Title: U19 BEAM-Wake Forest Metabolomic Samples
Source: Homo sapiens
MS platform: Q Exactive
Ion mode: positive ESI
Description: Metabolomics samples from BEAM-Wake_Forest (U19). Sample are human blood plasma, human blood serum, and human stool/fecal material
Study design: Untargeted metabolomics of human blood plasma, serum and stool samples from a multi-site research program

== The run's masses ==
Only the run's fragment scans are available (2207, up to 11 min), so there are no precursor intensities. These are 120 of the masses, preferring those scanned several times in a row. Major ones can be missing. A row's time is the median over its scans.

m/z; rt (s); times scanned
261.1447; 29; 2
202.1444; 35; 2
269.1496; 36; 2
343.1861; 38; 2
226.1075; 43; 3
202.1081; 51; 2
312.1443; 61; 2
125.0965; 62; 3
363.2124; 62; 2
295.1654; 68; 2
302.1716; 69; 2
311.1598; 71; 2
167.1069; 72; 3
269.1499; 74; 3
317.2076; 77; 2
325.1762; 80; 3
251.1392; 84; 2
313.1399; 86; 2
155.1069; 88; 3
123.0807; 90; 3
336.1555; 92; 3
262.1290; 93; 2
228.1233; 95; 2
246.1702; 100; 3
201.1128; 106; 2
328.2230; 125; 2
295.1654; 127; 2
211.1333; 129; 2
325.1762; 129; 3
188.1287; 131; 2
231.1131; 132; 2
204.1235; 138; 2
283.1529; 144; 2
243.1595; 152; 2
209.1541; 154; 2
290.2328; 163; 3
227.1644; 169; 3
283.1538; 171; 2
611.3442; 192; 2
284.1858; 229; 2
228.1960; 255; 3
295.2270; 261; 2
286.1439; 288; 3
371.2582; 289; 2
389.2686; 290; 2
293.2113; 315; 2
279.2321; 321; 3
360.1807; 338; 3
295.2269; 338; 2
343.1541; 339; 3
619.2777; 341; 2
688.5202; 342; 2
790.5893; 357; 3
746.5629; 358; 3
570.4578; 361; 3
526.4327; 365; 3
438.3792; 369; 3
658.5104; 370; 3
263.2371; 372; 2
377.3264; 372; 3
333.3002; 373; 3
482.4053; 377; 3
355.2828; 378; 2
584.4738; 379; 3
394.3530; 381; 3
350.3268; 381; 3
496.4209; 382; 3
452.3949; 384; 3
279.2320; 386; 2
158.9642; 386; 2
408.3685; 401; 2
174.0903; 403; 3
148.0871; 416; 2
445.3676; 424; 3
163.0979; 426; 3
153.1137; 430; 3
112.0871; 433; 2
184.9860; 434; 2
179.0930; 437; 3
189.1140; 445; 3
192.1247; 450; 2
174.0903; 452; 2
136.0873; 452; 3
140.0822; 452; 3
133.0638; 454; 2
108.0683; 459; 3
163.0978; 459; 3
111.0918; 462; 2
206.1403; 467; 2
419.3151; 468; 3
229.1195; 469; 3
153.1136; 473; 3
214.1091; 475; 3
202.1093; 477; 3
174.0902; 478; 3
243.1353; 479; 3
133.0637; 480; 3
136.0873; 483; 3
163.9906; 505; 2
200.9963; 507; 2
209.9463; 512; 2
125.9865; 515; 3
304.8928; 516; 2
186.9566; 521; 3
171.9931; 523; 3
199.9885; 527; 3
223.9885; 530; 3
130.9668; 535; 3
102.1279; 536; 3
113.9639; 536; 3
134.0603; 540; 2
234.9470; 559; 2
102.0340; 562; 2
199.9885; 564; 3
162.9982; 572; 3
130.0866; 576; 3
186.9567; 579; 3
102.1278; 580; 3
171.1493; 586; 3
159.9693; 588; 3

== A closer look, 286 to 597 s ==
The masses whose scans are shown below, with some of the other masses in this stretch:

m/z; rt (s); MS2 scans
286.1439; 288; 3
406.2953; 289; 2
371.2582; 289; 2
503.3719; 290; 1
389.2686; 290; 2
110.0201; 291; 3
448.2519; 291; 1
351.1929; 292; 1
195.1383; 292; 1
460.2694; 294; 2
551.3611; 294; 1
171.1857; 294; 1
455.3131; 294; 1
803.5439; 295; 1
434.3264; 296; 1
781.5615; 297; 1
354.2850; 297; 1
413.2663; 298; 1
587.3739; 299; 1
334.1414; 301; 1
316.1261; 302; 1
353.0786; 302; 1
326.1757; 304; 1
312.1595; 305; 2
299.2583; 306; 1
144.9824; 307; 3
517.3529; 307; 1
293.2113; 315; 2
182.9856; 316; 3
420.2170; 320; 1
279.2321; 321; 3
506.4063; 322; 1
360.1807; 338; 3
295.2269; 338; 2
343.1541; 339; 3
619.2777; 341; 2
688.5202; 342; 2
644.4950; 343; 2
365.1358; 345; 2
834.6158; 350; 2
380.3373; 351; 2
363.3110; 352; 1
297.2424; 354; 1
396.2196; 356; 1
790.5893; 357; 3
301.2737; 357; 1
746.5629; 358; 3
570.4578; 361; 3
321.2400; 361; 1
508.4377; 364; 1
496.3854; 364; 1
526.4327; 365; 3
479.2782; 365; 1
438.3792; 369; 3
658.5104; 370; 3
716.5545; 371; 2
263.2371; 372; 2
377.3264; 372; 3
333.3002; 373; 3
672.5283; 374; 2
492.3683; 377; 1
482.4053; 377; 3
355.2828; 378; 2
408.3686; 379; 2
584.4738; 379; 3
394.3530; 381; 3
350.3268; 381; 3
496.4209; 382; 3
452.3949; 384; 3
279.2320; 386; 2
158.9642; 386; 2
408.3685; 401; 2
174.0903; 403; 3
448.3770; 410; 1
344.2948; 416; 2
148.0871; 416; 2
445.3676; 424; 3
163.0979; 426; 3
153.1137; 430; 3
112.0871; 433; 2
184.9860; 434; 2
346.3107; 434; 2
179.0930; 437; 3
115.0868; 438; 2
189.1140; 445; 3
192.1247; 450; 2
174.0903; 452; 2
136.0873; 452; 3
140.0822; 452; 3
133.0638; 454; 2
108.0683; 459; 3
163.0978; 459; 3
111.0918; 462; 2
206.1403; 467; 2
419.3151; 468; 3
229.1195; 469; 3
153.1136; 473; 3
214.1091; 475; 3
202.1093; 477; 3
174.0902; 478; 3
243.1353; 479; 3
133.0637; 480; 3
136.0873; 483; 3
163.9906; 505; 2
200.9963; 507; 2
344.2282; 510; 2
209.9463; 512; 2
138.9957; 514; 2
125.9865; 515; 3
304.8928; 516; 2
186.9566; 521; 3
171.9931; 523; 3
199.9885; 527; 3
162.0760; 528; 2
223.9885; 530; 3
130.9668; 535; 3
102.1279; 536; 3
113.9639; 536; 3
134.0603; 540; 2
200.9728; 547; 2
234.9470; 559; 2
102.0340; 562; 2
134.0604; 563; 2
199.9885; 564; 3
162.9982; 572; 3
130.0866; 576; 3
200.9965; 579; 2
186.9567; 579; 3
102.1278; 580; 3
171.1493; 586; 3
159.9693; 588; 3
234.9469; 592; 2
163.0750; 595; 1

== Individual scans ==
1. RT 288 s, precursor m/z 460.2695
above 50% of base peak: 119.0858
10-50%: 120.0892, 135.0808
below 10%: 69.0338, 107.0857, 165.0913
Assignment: Best ion formula, uncertain: C26H38NO6+. This scan alone may not settle the call. Confidence 0.69.
Peak formulas, by exact mass:
  165.0913: C10H13O2+
  135.0808: C9H11O+
  119.0858: C9H11+
  107.0857: C8H11+

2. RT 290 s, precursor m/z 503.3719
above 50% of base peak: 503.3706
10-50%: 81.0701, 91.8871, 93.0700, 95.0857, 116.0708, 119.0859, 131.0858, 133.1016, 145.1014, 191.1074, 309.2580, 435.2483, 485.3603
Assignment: Small ions: 145.1014 C11H13+, 133.1016 C10H13+, 131.0858 C10H11+, 119.0859 C9H11+, 116.0708 C5H10NO2+, 95.0857 C7H11+, 93.0700 C7H9+, 81.0701 C6H9+.

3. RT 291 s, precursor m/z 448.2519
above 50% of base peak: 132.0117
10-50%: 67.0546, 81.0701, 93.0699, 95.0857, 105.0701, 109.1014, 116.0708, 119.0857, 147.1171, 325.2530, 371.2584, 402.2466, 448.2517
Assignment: Formula only (level 4): C25H37NO4S, [M+H]+.
Peak formulas, by exact mass:
  448.2517: C25H38NO4S+ (precursor)
  402.2466: C24H36NO2S+
  371.2584: C24H35O3+
  325.2530: C23H33O+
  147.1171: C11H15+
  132.0117: C4H6NO2S+
  119.0857: C9H11+
  116.0708: C5H10NO2+
  109.1014: C8H13+
  105.0701: C8H9+
  95.0857: C7H11+
  93.0699: C7H9+
  81.0701: C6H9+
  67.0546: C5H7+

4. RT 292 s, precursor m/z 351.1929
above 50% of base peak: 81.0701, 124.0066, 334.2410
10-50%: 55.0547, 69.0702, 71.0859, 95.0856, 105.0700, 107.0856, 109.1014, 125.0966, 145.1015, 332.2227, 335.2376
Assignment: Small ions: 145.1015 C11H13+, 125.0966 C8H13O+, 109.1014 C8H13+, 107.0856 C8H11+, 105.0700 C8H9+, 95.0856 C7H11+, 81.0701 C6H9+, 71.0859 C5H11+, 69.0702 C5H9+, 55.0547 C4H7+.

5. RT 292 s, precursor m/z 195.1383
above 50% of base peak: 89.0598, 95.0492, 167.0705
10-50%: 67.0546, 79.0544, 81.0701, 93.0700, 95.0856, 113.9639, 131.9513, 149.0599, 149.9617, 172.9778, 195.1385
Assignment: Ion formula C12H19O2+; adduct and structure open. Confidence 1.00.
Peak formulas, by exact mass:
  195.1385: C12H19O2+ (precursor)
  95.0856: C7H11+
  95.0492: C6H7O+
  93.0700: C7H9+
  81.0701: C6H9+
  79.0544: C6H7+
  67.0546: C5H7+

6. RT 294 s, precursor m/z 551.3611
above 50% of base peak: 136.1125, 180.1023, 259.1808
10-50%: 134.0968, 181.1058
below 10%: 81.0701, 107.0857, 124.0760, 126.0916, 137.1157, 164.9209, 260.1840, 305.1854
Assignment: Small ions: 136.1125 C9H14N+, 134.0968 C9H12N+, 81.0701 C6H9+.

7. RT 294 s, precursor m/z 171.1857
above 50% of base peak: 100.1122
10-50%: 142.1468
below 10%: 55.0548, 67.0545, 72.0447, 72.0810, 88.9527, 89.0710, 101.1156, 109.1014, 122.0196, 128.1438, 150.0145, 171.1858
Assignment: Likely formula C10H22N2 ([M+H]+, ion C10H23N2+). Confidence 0.86.
Peak formulas, by exact mass:
  171.1858: C10H23N2+ (precursor)
  128.1438: C8H18N+
  100.1122: C6H14N+
  72.0810: C4H10N+
  67.0545: C5H7+
  55.0548: C4H7+
Ranked candidates for C10H22N2 [M+H]+:
  N,N,N',N'-tetraethylethene-1,2-diamine, CCN(C=CN(CC)CC)CC: 0.17
  none of these: 0.83

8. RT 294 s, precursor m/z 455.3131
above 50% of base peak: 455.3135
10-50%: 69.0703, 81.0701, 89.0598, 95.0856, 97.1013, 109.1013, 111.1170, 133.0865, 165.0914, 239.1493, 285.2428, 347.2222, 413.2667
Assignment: Best ion formula, uncertain: C27H44NaO4+. This ion alone may not settle the call. Confidence 0.75.
Peak formulas, by exact mass:
  455.3135: C27H44NaO4+ (precursor)
  413.2667: C24H38NaO4+
  347.2222: C21H31O4+
  285.2428: C17H33O3+
  165.0914: C10H13O2+
  111.1170: C8H15+
  109.1013: C8H13+
  97.1013: C7H13+
  95.0856: C7H11+
  81.0701: C6H9+
  69.0703: C5H9+

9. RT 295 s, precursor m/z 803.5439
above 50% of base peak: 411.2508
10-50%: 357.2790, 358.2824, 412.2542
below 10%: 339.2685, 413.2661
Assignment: Tentatively 12-Ketolithocholic acid, CC(CCC(=O)O)C1CCC2C3CCC4CC(O)CCC4(C)C3CC(=O)C12C or a related isomer (C24H38O4, [2M+Na]+). This ion alone may not settle the call. Confidence 0.52.
Peak formulas, by exact mass:
  411.2508: C24H36NaO4+
  357.2790: C24H37O2+

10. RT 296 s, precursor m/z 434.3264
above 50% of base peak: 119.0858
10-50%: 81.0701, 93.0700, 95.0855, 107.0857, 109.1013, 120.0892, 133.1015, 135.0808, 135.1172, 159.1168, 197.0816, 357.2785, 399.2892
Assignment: Likely formula C26H40O4 ([M+NH4]+, ion C26H44NO4+). Confidence 0.84.
Peak formulas, by exact mass:
  399.2892: C26H39O3+
  357.2785: C24H37O2+
  197.0816: C10H13O4+
  159.1168: C12H15+
  135.1172: C10H15+
  135.0808: C9H11O+
  133.1015: C10H13+
  119.0858: C9H11+
  109.1013: C8H13+
  107.0857: C8H11+
  95.0855: C7H11+
  93.0700: C7H9+
  81.0701: C6H9+

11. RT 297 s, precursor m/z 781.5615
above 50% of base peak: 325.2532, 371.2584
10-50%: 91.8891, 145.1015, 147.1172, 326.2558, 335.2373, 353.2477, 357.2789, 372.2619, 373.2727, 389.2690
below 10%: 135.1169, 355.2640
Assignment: Appears at about the same time as scan 9, and together they fit one molecule, C24H38O4, as [2M+Na]+ there and [2M+H]+ here. Without that clue: Tentatively CC(CCC(=O)O)C1CCC2C3C(O)CC4CC(OC(=O)CCC(C)C5CCC6C7C(O)CC8CC(O)CCC8(C)C7CC(=O)C56C)CCC4(C)C3CCC12C or a related isomer (C48H76O8, [M+H]+). Confidence 0.57.
Peak formulas, by exact mass:
  389.2690: C24H37O4+
  371.2584: C24H35O3+
  357.2789: C24H37O2+
  355.2640: C24H35O2+
  353.2477: C24H33O2+
  335.2373: C24H31O+
  325.2532: C23H33O+
  147.1172: C11H15+
  145.1015: C11H13+
  135.1169: C10H15+

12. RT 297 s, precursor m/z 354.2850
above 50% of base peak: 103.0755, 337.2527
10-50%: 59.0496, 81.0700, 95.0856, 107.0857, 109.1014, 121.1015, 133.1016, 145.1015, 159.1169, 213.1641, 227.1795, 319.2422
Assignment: Best ion formula, uncertain: C17H40NO6+. Confidence 0.56.
Peak formulas, by exact mass:
  159.1169: C12H15+
  145.1015: C11H13+
  133.1016: C10H13+
  121.1015: C9H13+
  109.1014: C8H13+
  107.0857: C8H11+
  103.0755: C5H11O2+
  95.0856: C7H11+
  81.0700: C6H9+
  59.0496: C3H7O+
Ranked candidates for C17H36O6 [M+NH4]+:
  CCCCOCCOCCOCOCCOCCOCCCC: 0.26
  CCCCCCOCCOCCOCCOCCOCCOC: 0.03
  none of these: 0.71

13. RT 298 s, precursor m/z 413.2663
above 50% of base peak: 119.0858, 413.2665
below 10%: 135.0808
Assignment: Tentatively 7alpha-hydroxy-3-oxo-5beta-cholan-24-oate, CC(CCC(=O)O)C1CCC2C3C(O)CC4CC(=O)CCC4(C)C3CCC12C or a related isomer (C24H38O4, [M+Na]+). Confidence 0.56.
Peak formulas, by exact mass:
  413.2665: C24H38NaO4+ (precursor)
  135.0808: C9H11O+
  119.0858: C9H11+
Ranked candidates for C24H38O4 [M+Na]+:
  7alpha-hydroxy-3-oxo-5beta-cholan-24-oate, CC(CCC(=O)O)C1CCC2C3C(O)CC4CC(=O)CCC4(C)C3CCC12C: 0.27
  CC(CCC(=O)O)C1CCC2C3CC(=O)C4CC(O)CCC4(C)C3CCC12C: 0.17
  Apocholic acid, CC(CCC(=O)O)C1CCC2=C3CCC4CC(O)CCC4(C)C3CC(O)C21C: 0.13
  3beta-Hydroxy-11-oxo-5beta-cholan-24-oic Acid, CC(CCC(=O)O)C1CCC2C3CCC4CC(O)CCC4(C)C3C(=O)CC12C: 0.07
  none of these: 0.36

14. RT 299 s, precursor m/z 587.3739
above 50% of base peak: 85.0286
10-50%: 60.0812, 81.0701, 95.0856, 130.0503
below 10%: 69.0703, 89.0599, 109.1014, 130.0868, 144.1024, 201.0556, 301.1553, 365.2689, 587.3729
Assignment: Small ions: 144.1024 C7H14NO2+, 130.0868 C6H12NO2+, 130.0503 C5H8NO3+, 109.1014 C8H13+, 95.0856 C7H11+, 89.0599 C4H9O2+, 85.0286 C4H5O2+, 81.0701 C6H9+, 69.0703 C5H9+, 60.0812 C3H10N+.

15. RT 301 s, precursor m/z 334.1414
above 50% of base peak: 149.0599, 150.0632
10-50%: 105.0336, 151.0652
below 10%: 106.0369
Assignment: Tentatively Piperettine, O=C(C=CC=CC=Cc1ccc2c(c1)OCO2)N1CCCCC1 (C19H21NO3, [M+Na]+). This ion alone may not settle the call. Confidence 0.67.
Peak formulas, by exact mass:
  149.0599: C9H9O2+
  105.0336: C7H5O+

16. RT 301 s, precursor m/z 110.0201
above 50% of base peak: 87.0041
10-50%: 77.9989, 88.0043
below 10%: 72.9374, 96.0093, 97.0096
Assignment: Reads as inorganic or metal-containing ion. This scan alone may not settle the call. Confidence 0.89.

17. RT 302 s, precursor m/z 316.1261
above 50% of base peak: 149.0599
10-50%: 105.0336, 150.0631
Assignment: Best ion formula, uncertain: C18H19O5+. What was isolated is the M+1 isotope of that ion. Confidence 0.67.

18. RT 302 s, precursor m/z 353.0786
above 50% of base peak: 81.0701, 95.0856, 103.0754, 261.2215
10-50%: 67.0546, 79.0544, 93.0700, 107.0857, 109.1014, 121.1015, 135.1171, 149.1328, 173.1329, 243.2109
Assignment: Small ions: 173.1329 C13H17+, 149.1328 C11H17+, 135.1171 C10H15+, 121.1015 C9H13+, 109.1014 C8H13+, 107.0857 C8H11+, 103.0754 C5H11O2+, 95.0856 C7H11+, 93.0700 C7H9+, 81.0701 C6H9+, 79.0544 C6H7+, 67.0546 C5H7+.

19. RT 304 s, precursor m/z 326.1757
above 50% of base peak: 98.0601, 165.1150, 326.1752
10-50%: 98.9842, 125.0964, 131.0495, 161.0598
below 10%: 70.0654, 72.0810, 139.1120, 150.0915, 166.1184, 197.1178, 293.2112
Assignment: Tentatively O=C(C=CC=CCCC=Cc1ccc2c(c1)OCO2)N1CCCC1 (C20H23NO3, [M+H]+). Confidence 0.68.
Peak formulas, by exact mass:
  326.1752: C20H24NO3+ (precursor)
  197.1178: C11H17O3+
  165.1150: C10H15NO+•
  161.0598: C10H9O2+
  150.0915: C9H12NO+
  139.1120: C9H15O+
  131.0495: C9H7O+
  125.0964: C8H13O+
  98.0601: C5H8NO+
  72.0810: C4H10N+
  70.0654: C4H8N+
Ranked candidates for C20H23NO3 [M+H]+:
  O=C(C=CC=CCCC=Cc1ccc2c(c1)OCO2)N1CCCC1: 0.68
  none of these: 0.32

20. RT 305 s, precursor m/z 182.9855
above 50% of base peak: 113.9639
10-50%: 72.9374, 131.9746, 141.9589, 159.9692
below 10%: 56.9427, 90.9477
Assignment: Reads as inorganic or metal-containing ion. Confidence 0.80.

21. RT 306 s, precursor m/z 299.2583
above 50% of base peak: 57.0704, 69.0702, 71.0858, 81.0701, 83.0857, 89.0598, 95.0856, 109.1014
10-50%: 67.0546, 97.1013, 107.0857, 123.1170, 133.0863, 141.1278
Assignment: Likely formula C18H34O3 ([M+H]+, ion C18H35O3+). Confidence 0.83.
Peak formulas, by exact mass:
  141.1278: C9H17O+
  123.1170: C9H15+
  109.1014: C8H13+
  107.0857: C8H11+
  97.1013: C7H13+
  95.0856: C7H11+
  83.0857: C6H11+
  81.0701: C6H9+
  71.0858: C5H11+
  69.0702: C5H9+
  67.0546: C5H7+
  57.0704: C4H9+

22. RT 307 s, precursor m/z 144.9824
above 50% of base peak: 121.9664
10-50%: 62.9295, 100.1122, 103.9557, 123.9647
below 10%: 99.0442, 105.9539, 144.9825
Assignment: Reads as inorganic or metal-containing ion. Confidence 0.80.

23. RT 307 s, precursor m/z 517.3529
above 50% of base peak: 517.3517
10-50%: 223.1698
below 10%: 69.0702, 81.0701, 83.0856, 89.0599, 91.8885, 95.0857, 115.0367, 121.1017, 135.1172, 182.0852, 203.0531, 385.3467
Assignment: Best ion formula, uncertain: C31H49O6+. Confidence 0.85.
Peak formulas, by exact mass:
  517.3517: C31H49O6+ (precursor)
  385.3467: C27H45O+
  223.1698: C14H23O2+
  135.1172: C10H15+
  121.1017: C9H13+
  95.0857: C7H11+
  83.0856: C6H11+
  81.0701: C6H9+
  69.0702: C5H9+
Ranked candidates for C31H48O6 [M+H]+:
  CC(=O)OC1CCC2(C)C(=CC(=O)C3C2CCC2(C)C(C(C)CCCC(C)(C)O)CCC32)C1OC(C)=O: 0.05
  CC(=O)OC1CCC2(C)C(=CC(=O)C3C2CCC2(C)C(C(C)CCCC(C)(C)OC(C)=O)CCC32)C1O: 0.03
  Fusidic acid, CC(=O)OC1CC2(C)C(CC(O)C3C4(C)CCC(O)C(C)C4CCC32C)C1=C(CCC=C(C)C)C(=O)O: 0.03
  none of these: 0.89

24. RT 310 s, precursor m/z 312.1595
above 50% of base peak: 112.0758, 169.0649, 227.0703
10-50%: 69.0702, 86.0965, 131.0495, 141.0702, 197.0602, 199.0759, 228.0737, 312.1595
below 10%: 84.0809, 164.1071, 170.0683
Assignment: Appears at about the same time as scan 15, and the two masses fit one molecule, C19H21NO3, as [M+Na]+ there and [M+H]+ here. Likely Piperettine, O=C(C=CC=CC=Cc1ccc2c(c1)OCO2)N1CCCCC1 (C19H21NO3, [M+H]+). Confidence 0.72.
Peak formulas, by exact mass:
  312.1595: C19H22NO3+ (precursor)
  227.0703: C14H11O3+
  199.0759: C13H11O2+
  197.0602: C13H9O2+
  169.0649: C12H9O+
  164.1071: C10H14NO+
  141.0702: C11H9+
  131.0495: C9H7O+
  112.0758: C6H10NO+
  86.0965: C5H12N+
  84.0809: C5H10N+ tetrahydropyridinium (piperidine type)
  69.0702: C5H9+
Ranked candidates for C19H21NO3 [M+H]+:
  Piperettine, O=C(C=CC=CC=Cc1ccc2c(c1)OCO2)N1CCCCC1: 0.72
  none of these: 0.28

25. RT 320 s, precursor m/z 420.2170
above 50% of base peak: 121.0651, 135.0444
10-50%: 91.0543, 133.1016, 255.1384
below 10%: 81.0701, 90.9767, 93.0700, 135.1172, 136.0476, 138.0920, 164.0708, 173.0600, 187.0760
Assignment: Best ion formula, uncertain: C26H30NO4+. Confidence 0.59.
Peak formulas, by exact mass:
  255.1384: C17H19O2+
  187.0760: C12H11O2+
  173.0600: C11H9O2+
  164.0708: C9H10NO2+
  138.0920: C8H12NO+
  135.1172: C10H15+
  135.0444: C8H7O2+
  133.1016: C10H13+
  121.0651: C8H9O+
  93.0700: C7H9+
  91.0543: C7H7+
  81.0701: C6H9+

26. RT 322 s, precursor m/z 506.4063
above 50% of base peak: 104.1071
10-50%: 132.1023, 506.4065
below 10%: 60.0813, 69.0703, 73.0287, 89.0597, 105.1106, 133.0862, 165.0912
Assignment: Candidate ion formulas, none certain: C27H56NO7+ 0.54. If C27H56NO7+: assigned ions: 165.0912 C10H13O2+, 73.0287 C3H5O2+.

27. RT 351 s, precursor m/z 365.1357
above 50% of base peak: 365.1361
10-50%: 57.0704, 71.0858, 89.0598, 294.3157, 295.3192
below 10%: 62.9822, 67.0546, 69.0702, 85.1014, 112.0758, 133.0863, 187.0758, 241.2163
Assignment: Best ion formula, uncertain: C20H22NaO5+. This scan alone may not settle the call.

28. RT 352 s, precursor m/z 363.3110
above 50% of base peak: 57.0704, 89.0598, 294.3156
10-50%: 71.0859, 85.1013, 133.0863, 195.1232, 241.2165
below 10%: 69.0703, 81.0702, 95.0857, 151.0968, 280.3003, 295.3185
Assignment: [M+H]+ of C20H42O5; probably 3,6,9,12-Tetraoxatetracosan-1-ol, CCCCCCCCCCCCOCCOCCOCCOCCO or a near isomer. Confidence 0.82.
Peak formulas, by exact mass:
  195.1232: C8H19O5+
  151.0968: C6H15O4+
  95.0857: C7H11+
  85.1013: C6H13+
  81.0702: C6H9+
  71.0859: C5H11+
  69.0703: C5H9+
  57.0704: C4H9+

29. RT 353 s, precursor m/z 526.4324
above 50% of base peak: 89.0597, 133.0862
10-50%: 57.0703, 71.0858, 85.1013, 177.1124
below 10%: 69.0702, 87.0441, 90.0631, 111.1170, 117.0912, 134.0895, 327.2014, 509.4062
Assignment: Tentatively CCCCCCCCCCCCCOCCOCCOCCOCCOCCOCCOCCO or a related isomer (C27H56O8, [M+NH4]+). Confidence 0.69.
Peak formulas, by exact mass:
  327.2014: C14H31O8+
  87.0441: C4H7O2+
  85.1013: C6H13+
  71.0858: C5H11+
  69.0702: C5H9+
  57.0703: C4H9+

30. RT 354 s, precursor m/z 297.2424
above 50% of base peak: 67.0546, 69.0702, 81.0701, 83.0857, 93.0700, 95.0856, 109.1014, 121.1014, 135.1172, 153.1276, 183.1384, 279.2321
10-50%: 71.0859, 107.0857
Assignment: Tentatively the lipid FA 18:2;O (C18H32O3, [M+H]+). Confidence 0.59.
Peak formulas, by exact mass:
  279.2321: C18H31O2+
  183.1384: C11H19O2+
  153.1276: C10H17O+
  135.1172: C10H15+
  121.1014: C9H13+
  109.1014: C8H13+
  107.0857: C8H11+
  95.0856: C7H11+
  93.0700: C7H9+
  83.0857: C6H11+
  81.0701: C6H9+
  71.0859: C5H11+
  69.0702: C5H9+
  67.0546: C5H7+

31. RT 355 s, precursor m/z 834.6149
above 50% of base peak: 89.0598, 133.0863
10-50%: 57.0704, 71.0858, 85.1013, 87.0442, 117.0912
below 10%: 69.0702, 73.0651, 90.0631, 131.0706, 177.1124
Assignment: Likely formula C41H84O15 ([M+NH4]+, ion C41H88NO15+). Confidence 0.83.
Peak formulas, by exact mass:
  177.1124: C8H17O4+
  133.0863: C6H13O3+
  131.0706: C6H11O3+
  117.0912: C6H13O2+
  89.0598: C4H9O2+
  87.0442: C4H7O2+
  85.1013: C6H13+
  73.0651: C4H9O+
  71.0858: C5H11+
  57.0704: C4H9+
Ranked candidates for C41H84O15 [M+NH4]+:
  CCCCCCCCCCCCCOCCOCCOCCOCCOCCOCCOCCOCCOCCOCCOCCOCCOCCOCCO: 0.28
  CC(C)CCCCCCCCCCOCCOCCOCCOCCOCCOCCOCCOCCOCCOCCOCCOCCOCCOCCO: 0.06
  none of these: 0.66

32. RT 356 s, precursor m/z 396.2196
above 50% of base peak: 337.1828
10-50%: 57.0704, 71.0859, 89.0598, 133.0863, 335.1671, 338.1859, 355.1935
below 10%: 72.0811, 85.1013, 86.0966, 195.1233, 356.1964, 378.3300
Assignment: Small ions: 133.0863 C6H13O3+, 89.0598 C4H9O2+, 86.0966 C5H12N+, 85.1013 C6H13+, 72.0811 C4H10N+, 71.0859 C5H11+, 57.0704 C4H9+.

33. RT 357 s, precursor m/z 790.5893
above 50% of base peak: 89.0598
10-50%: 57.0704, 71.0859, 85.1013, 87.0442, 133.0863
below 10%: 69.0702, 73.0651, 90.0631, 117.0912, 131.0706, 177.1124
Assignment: Likely formula C39H80O14 ([M+NH4]+, ion C39H84NO14+). Confidence 0.90. Class: Organooxygen compounds.
Peak formulas, by exact mass:
  177.1124: C8H17O4+
  133.0863: C6H13O3+
  117.0912: C6H13O2+
  89.0598: C4H9O2+
  87.0442: C4H7O2+
  85.1013: C6H13+
  73.0651: C4H9O+
  71.0859: C5H11+
  69.0702: C5H9+
  57.0704: C4H9+
Ranked candidates for C39H80O14 [M+NH4]+:
  CCCCCCCCCCCCCOCCOCCOCCOCCOCCOCCOCCOCCOCCOCCOCCOCCOCCO: 0.26
  CC(C)CCCCCCCCCCOCCOCCOCCOCCOCCOCCOCCOCCOCCOCCOCCOCCOCCO: 0.05
  none of these: 0.69

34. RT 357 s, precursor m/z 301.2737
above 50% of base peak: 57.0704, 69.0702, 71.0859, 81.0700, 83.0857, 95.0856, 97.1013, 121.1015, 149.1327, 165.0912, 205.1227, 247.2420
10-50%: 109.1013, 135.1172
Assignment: Likely formula C18H36O3 ([M+H]+, ion C18H37O3+). Confidence 0.98.
Peak formulas, by exact mass:
  247.2420: C18H31+
  149.1327: C11H17+
  135.1172: C10H15+
  121.1015: C9H13+
  109.1013: C8H13+
  97.1013: C7H13+
  95.0856: C7H11+
  83.0857: C6H11+
  81.0700: C6H9+
  71.0859: C5H11+
  69.0702: C5H9+
  57.0704: C4H9+

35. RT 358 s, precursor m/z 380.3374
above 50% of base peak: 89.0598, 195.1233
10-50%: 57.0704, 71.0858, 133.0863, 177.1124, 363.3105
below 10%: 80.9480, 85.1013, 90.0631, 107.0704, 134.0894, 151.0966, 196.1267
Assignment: Elutes with scan 28, and the two masses fit one molecule, C20H42O5, as [M+H]+ there and [M+NH4]+ here. Tentatively 3,6,9,12-Tetraoxatetracosan-1-ol, CCCCCCCCCCCCOCCOCCOCCOCCO or a related isomer (C20H42O5, [M+NH4]+). Confidence 0.68.
Peak formulas, by exact mass:
  363.3105: C20H43O5+
  195.1233: C8H19O5+
  151.0966: C6H15O4+
  107.0704: C4H11O3+
  85.1013: C6H13+
  71.0858: C5H11+
  57.0704: C4H9+

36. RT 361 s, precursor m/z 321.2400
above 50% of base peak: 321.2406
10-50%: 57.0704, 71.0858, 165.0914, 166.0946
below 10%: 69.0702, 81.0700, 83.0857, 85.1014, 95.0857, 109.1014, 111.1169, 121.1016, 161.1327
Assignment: Best ion formula, uncertain: C18H34NaO3+. This ion alone may not settle the call. Confidence 0.74.
Peak formulas, by exact mass:
  321.2406: C18H34NaO3+ (precursor)
  161.1327: C12H17+
  121.1016: C9H13+
  111.1169: C8H15+
  109.1014: C8H13+
  95.0857: C7H11+
  85.1014: C6H13+
  83.0857: C6H11+
  81.0700: C6H9+
  71.0858: C5H11+
  69.0702: C5H9+
  57.0704: C4H9+

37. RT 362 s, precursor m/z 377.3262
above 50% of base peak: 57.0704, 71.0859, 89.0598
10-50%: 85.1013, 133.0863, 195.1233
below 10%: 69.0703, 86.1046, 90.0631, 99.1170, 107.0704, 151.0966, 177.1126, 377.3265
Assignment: Tentatively 2-[2-[2-(2-tridecoxyethoxy)ethoxy]ethoxy]ethanol, CCCCCCCCCCCCCOCCOCCOCCOCCO or a related isomer (C21H44O5, [M+H]+). Confidence 0.58.
Peak formulas, by exact mass:
  377.3265: C21H45O5+ (precursor)
  195.1233: C8H19O5+
  151.0966: C6H15O4+
  107.0704: C4H11O3+
  85.1013: C6H13+
  71.0859: C5H11+
  69.0703: C5H9+
  57.0704: C4H9+

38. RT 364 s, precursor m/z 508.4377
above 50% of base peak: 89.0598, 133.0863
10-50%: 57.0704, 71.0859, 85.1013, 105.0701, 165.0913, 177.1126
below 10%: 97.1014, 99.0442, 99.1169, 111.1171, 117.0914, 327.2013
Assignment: Small ions: 165.0913 C10H13O2+, 133.0863 C6H13O3+, 117.0914 C6H13O2+, 105.0701 C8H9+, 99.1169 C7H15+, 99.0442 C5H7O2+, 97.1014 C7H13+, 89.0598 C4H9O2+, 85.1013 C6H13+, 71.0859 C5H11+, 57.0704 C4H9+.

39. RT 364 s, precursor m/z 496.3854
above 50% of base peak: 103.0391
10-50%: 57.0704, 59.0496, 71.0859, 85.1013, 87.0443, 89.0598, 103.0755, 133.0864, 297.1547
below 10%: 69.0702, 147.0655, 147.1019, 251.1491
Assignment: Tentatively CCCCCCCCCCCCCOCCOCCOCCOCCOCCOCC(=O)O or a related isomer (C25H50O8, [M+NH4]+). Confidence 0.60.
Peak formulas, by exact mass:
  297.1547: C12H25O8+
  251.1491: C11H23O6+
  147.1019: C7H15O3+
  147.0655: C6H11O4+
  133.0864: C6H13O3+
  103.0755: C5H11O2+
  103.0391: C4H7O3+
  89.0598: C4H9O2+
  87.0443: C4H7O2+
  85.1013: C6H13+
  71.0859: C5H11+
  69.0702: C5H9+
  59.0496: C3H7O+
  57.0704: C4H9+

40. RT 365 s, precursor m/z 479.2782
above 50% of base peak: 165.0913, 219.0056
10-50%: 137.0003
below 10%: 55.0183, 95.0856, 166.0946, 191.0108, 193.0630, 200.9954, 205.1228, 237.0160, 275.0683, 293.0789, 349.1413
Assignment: Small ions: 165.0913 C10H13O2+. Candidate ion formulas, none certain: C23H44O8P+ 0.30.

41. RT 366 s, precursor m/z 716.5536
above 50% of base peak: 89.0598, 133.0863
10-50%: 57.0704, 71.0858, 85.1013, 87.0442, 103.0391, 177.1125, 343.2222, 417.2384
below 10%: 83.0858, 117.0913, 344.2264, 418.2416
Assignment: Tentatively CCCCCCCCCCCCCCOCCOCCOCCOCCOCCOCCOCCOCCOCCOCCOCCO or a related isomer (C36H74O12, [M+NH4]+). Confidence 0.55.
Peak formulas, by exact mass:
  177.1125: C8H17O4+
  133.0863: C6H13O3+
  117.0913: C6H13O2+
  103.0391: C4H7O3+
  89.0598: C4H9O2+
  87.0442: C4H7O2+
  85.1013: C6H13+
  83.0858: C6H11+
  71.0858: C5H11+
  57.0704: C4H9+

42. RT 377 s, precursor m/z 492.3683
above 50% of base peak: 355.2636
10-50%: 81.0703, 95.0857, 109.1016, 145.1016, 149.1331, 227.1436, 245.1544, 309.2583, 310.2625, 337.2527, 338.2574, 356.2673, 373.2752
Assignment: Likely formula C29H46O5 ([M+NH4]+, ion C29H50NO5+). Some main peaks are unassigned, so the spectrum may be mixed.

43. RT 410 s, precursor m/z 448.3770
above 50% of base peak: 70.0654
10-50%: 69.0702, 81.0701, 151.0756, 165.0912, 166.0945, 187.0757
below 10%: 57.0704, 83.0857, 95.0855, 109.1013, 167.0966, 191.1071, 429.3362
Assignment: Small ions: 151.0756 C9H11O2+, 109.1013 C8H13+, 95.0855 C7H11+, 83.0857 C6H11+, 81.0701 C6H9+, 70.0654 C4H8N+, 69.0702 C5H9+, 57.0704 C4H9+.

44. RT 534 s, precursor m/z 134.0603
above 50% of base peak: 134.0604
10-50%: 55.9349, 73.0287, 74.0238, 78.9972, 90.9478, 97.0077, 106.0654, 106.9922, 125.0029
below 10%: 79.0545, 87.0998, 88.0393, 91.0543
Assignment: Best ion formula, uncertain: C8H8NO+. This spectrum alone may not be enough to confirm it. Some main peaks are unassigned, so the spectrum may be mixed.

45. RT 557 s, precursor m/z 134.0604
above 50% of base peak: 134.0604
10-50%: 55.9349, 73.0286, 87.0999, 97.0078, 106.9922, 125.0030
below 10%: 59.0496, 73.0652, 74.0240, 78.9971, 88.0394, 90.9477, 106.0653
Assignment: Best ion formula, uncertain: C8H8NO+. This spectrum alone may not be enough to confirm it.

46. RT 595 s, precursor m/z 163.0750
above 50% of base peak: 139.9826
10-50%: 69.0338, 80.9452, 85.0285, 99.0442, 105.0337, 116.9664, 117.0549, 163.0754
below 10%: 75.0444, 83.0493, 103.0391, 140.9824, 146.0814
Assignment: Best ion formula, uncertain: C10H11O2+. May be an in-source fragment. Some main peaks are unassigned, so the spectrum may be mixed.

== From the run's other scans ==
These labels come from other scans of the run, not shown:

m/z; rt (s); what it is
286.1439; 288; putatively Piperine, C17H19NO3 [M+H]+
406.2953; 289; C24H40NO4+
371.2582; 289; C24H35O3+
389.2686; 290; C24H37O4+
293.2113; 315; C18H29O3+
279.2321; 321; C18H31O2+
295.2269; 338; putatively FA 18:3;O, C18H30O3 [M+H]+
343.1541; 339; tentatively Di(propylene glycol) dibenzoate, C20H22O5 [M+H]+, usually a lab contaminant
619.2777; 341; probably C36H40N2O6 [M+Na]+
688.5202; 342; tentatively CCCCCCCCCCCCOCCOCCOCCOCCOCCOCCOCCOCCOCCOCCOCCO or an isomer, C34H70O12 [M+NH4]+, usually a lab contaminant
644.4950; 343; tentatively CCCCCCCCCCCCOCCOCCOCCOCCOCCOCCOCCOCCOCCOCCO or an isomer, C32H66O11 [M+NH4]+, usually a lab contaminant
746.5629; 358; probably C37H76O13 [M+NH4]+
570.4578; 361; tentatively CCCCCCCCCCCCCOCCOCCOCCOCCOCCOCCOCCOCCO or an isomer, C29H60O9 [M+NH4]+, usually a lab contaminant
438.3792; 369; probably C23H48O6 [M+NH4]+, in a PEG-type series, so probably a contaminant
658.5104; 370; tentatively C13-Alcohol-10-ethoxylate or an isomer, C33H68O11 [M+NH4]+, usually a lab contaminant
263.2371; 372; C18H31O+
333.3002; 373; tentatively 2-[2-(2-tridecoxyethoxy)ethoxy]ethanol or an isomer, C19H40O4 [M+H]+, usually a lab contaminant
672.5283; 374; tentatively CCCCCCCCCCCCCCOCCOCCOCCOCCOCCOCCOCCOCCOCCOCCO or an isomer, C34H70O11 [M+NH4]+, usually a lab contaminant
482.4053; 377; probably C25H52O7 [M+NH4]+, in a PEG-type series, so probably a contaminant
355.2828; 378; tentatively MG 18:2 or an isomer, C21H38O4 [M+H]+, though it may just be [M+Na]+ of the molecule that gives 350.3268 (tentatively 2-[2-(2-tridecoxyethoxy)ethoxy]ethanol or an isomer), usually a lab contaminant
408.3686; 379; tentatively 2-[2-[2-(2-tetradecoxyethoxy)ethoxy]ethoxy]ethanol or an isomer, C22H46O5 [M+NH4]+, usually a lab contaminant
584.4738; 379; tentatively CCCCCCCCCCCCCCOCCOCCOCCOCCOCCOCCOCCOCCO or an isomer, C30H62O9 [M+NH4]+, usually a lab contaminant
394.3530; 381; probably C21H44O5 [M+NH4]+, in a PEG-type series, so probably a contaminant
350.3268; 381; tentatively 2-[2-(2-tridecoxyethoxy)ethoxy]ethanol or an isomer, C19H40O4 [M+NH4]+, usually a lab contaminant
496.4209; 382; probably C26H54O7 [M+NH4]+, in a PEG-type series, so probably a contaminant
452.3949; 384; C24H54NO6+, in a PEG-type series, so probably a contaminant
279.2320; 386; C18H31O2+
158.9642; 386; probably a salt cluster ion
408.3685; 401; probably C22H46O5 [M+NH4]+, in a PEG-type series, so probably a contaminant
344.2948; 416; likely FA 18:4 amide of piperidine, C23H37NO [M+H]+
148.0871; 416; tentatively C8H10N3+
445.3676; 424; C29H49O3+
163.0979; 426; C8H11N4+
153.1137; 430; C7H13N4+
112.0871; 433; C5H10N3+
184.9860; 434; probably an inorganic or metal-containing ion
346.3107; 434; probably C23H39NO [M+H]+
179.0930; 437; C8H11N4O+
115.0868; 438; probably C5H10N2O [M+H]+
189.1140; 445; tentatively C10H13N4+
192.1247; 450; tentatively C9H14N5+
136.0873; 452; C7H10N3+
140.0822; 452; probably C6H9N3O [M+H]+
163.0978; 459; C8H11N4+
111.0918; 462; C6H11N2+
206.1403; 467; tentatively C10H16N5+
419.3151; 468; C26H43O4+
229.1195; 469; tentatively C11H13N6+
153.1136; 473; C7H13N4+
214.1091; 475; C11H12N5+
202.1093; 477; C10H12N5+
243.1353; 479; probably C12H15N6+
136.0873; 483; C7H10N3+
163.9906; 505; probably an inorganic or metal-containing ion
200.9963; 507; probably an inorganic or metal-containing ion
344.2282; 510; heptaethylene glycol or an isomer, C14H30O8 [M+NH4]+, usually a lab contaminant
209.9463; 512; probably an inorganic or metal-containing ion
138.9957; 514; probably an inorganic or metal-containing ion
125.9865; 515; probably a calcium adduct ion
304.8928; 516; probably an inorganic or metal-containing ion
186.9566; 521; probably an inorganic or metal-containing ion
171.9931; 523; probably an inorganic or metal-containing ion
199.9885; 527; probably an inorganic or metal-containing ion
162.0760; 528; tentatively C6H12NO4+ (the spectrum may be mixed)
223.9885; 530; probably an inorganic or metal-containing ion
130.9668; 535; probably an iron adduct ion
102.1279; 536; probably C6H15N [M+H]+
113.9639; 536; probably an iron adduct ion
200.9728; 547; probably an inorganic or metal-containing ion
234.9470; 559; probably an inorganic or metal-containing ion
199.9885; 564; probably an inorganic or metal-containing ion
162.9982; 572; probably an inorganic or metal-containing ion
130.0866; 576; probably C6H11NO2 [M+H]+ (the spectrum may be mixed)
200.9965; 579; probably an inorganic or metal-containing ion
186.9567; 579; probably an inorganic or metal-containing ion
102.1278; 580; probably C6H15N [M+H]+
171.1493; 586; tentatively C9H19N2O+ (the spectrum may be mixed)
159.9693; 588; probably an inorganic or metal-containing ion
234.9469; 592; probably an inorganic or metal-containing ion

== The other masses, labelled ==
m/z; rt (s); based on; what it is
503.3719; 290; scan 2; unlabelled
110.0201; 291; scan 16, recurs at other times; probably an inorganic or metal-containing ion (perhaps background, or a peak's tail)
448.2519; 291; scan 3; probably C25H37NO4S [M+H]+
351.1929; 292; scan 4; unlabelled
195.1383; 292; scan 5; C12H19O2+
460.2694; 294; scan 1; tentatively C26H38NO6+
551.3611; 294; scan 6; unlabelled
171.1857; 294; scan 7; probably C10H22N2 [M+H]+
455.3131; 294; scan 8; tentatively C27H44NaO4+
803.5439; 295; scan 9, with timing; tentatively 12-Ketolithocholic acid or an isomer, C24H38O4 [2M+Na]+, though it may just be [M+Na]+ of the molecule that gives 781.5615 (C48H76O8)
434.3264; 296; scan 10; probably C26H40O4 [M+NH4]+
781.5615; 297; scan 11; tentatively CC(CCC(=O)O)C1CCC2C3C(O)CC4CC(OC(=O)CCC(C)C5CCC6C7C(O)CC8CC(O)CCC8(C)C7CC(=O)C56C)CCC4(C)C3CCC12C or an isomer, C48H76O8 [M+H]+
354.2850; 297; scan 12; tentatively C17H40NO6+
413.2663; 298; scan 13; tentatively 7alpha-hydroxy-3-oxo-5beta-cholan-24-oate or an isomer, C24H38O4 [M+Na]+
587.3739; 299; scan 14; unlabelled
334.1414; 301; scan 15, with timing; probably [M+Na]+ of the molecule that gives 312.1595 (likely Piperettine)
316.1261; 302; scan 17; perhaps an isotope peak of C18H19O5+
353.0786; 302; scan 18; unlabelled
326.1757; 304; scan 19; tentatively O=C(C=CC=CCCC=Cc1ccc2c(c1)OCO2)N1CCCC1, C20H23NO3 [M+H]+
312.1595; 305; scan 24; likely Piperettine, C19H21NO3 [M+H]+
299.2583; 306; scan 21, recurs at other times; probably C18H34O3 [M+H]+ (perhaps background, or a peak's tail)
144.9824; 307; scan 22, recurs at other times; probably an inorganic or metal-containing ion (perhaps background, or a peak's tail)
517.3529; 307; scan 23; tentatively C31H49O6+
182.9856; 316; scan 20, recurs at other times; probably an inorganic or metal-containing ion (perhaps background, or a peak's tail)
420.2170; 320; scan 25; tentatively C26H30NO4+
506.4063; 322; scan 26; unlabelled
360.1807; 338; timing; probably [M+NH4]+ of the molecule that gives 343.1541 (tentatively Di(propylene glycol) dibenzoate), usually a lab contaminant
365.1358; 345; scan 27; tentatively C20H22NaO5+
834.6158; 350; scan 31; probably C41H84O15 [M+NH4]+
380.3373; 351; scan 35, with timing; probably [M+NH4]+ of the molecule that gives 363.3110 (likely 3,6,9,12-Tetraoxatetracosan-1-ol or an isomer), usually a lab contaminant
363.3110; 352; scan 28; likely 3,6,9,12-Tetraoxatetracosan-1-ol or an isomer, C20H42O5 [M+H]+, usually a lab contaminant
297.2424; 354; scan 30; tentatively FA 18:2;O, C18H32O3 [M+H]+
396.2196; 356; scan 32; unlabelled
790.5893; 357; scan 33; probably C39H80O14 [M+NH4]+
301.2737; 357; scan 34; probably C18H36O3 [M+H]+
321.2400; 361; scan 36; tentatively C18H34NaO3+
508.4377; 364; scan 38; unlabelled
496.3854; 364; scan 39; tentatively CCCCCCCCCCCCCOCCOCCOCCOCCOCCOCC(=O)O or an isomer, C25H50O8 [M+NH4]+, usually a lab contaminant
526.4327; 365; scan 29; tentatively CCCCCCCCCCCCCOCCOCCOCCOCCOCCOCCOCCO or an isomer, C27H56O8 [M+NH4]+, usually a lab contaminant
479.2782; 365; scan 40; unlabelled
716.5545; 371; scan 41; tentatively CCCCCCCCCCCCCCOCCOCCOCCOCCOCCOCCOCCOCCOCCOCCOCCO or an isomer, C36H74O12 [M+NH4]+, usually a lab contaminant
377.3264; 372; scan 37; tentatively 2-[2-[2-(2-tridecoxyethoxy)ethoxy]ethoxy]ethanol or an isomer, C21H44O5 [M+H]+, usually a lab contaminant
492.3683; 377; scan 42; probably C29H46O5 [M+NH4]+ (the spectrum may be mixed)
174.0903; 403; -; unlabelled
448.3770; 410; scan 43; unlabelled
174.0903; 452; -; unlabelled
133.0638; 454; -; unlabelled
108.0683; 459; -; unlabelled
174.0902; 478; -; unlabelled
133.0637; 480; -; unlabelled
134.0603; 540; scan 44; tentatively C8H8NO+ (the spectrum may be mixed)
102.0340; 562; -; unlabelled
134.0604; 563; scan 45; tentatively C8H8NO+
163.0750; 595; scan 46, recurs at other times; tentatively C10H11O2+ (the spectrum may be mixed) (perhaps background, or a peak's tail)

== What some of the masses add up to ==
- At 305 s, 2 masses probably come from one molecule, likely Piperettine (C19H21NO3): 312.1595 [M+H]+ and 334.1414 [M+Na]+.
- At 339 s, 2 masses probably come from one molecule, tentatively Di(propylene glycol) dibenzoate (C20H22O5), usually a lab contaminant: 343.1541 [M+H]+ and 360.1807 [M+NH4]+.
- At 352 s, 2 masses probably come from one molecule, likely 3,6,9,12-Tetraoxatetracosan-1-ol or an isomer (C20H42O5), usually a lab contaminant: 363.3110 [M+H]+ and 380.3373 [M+NH4]+.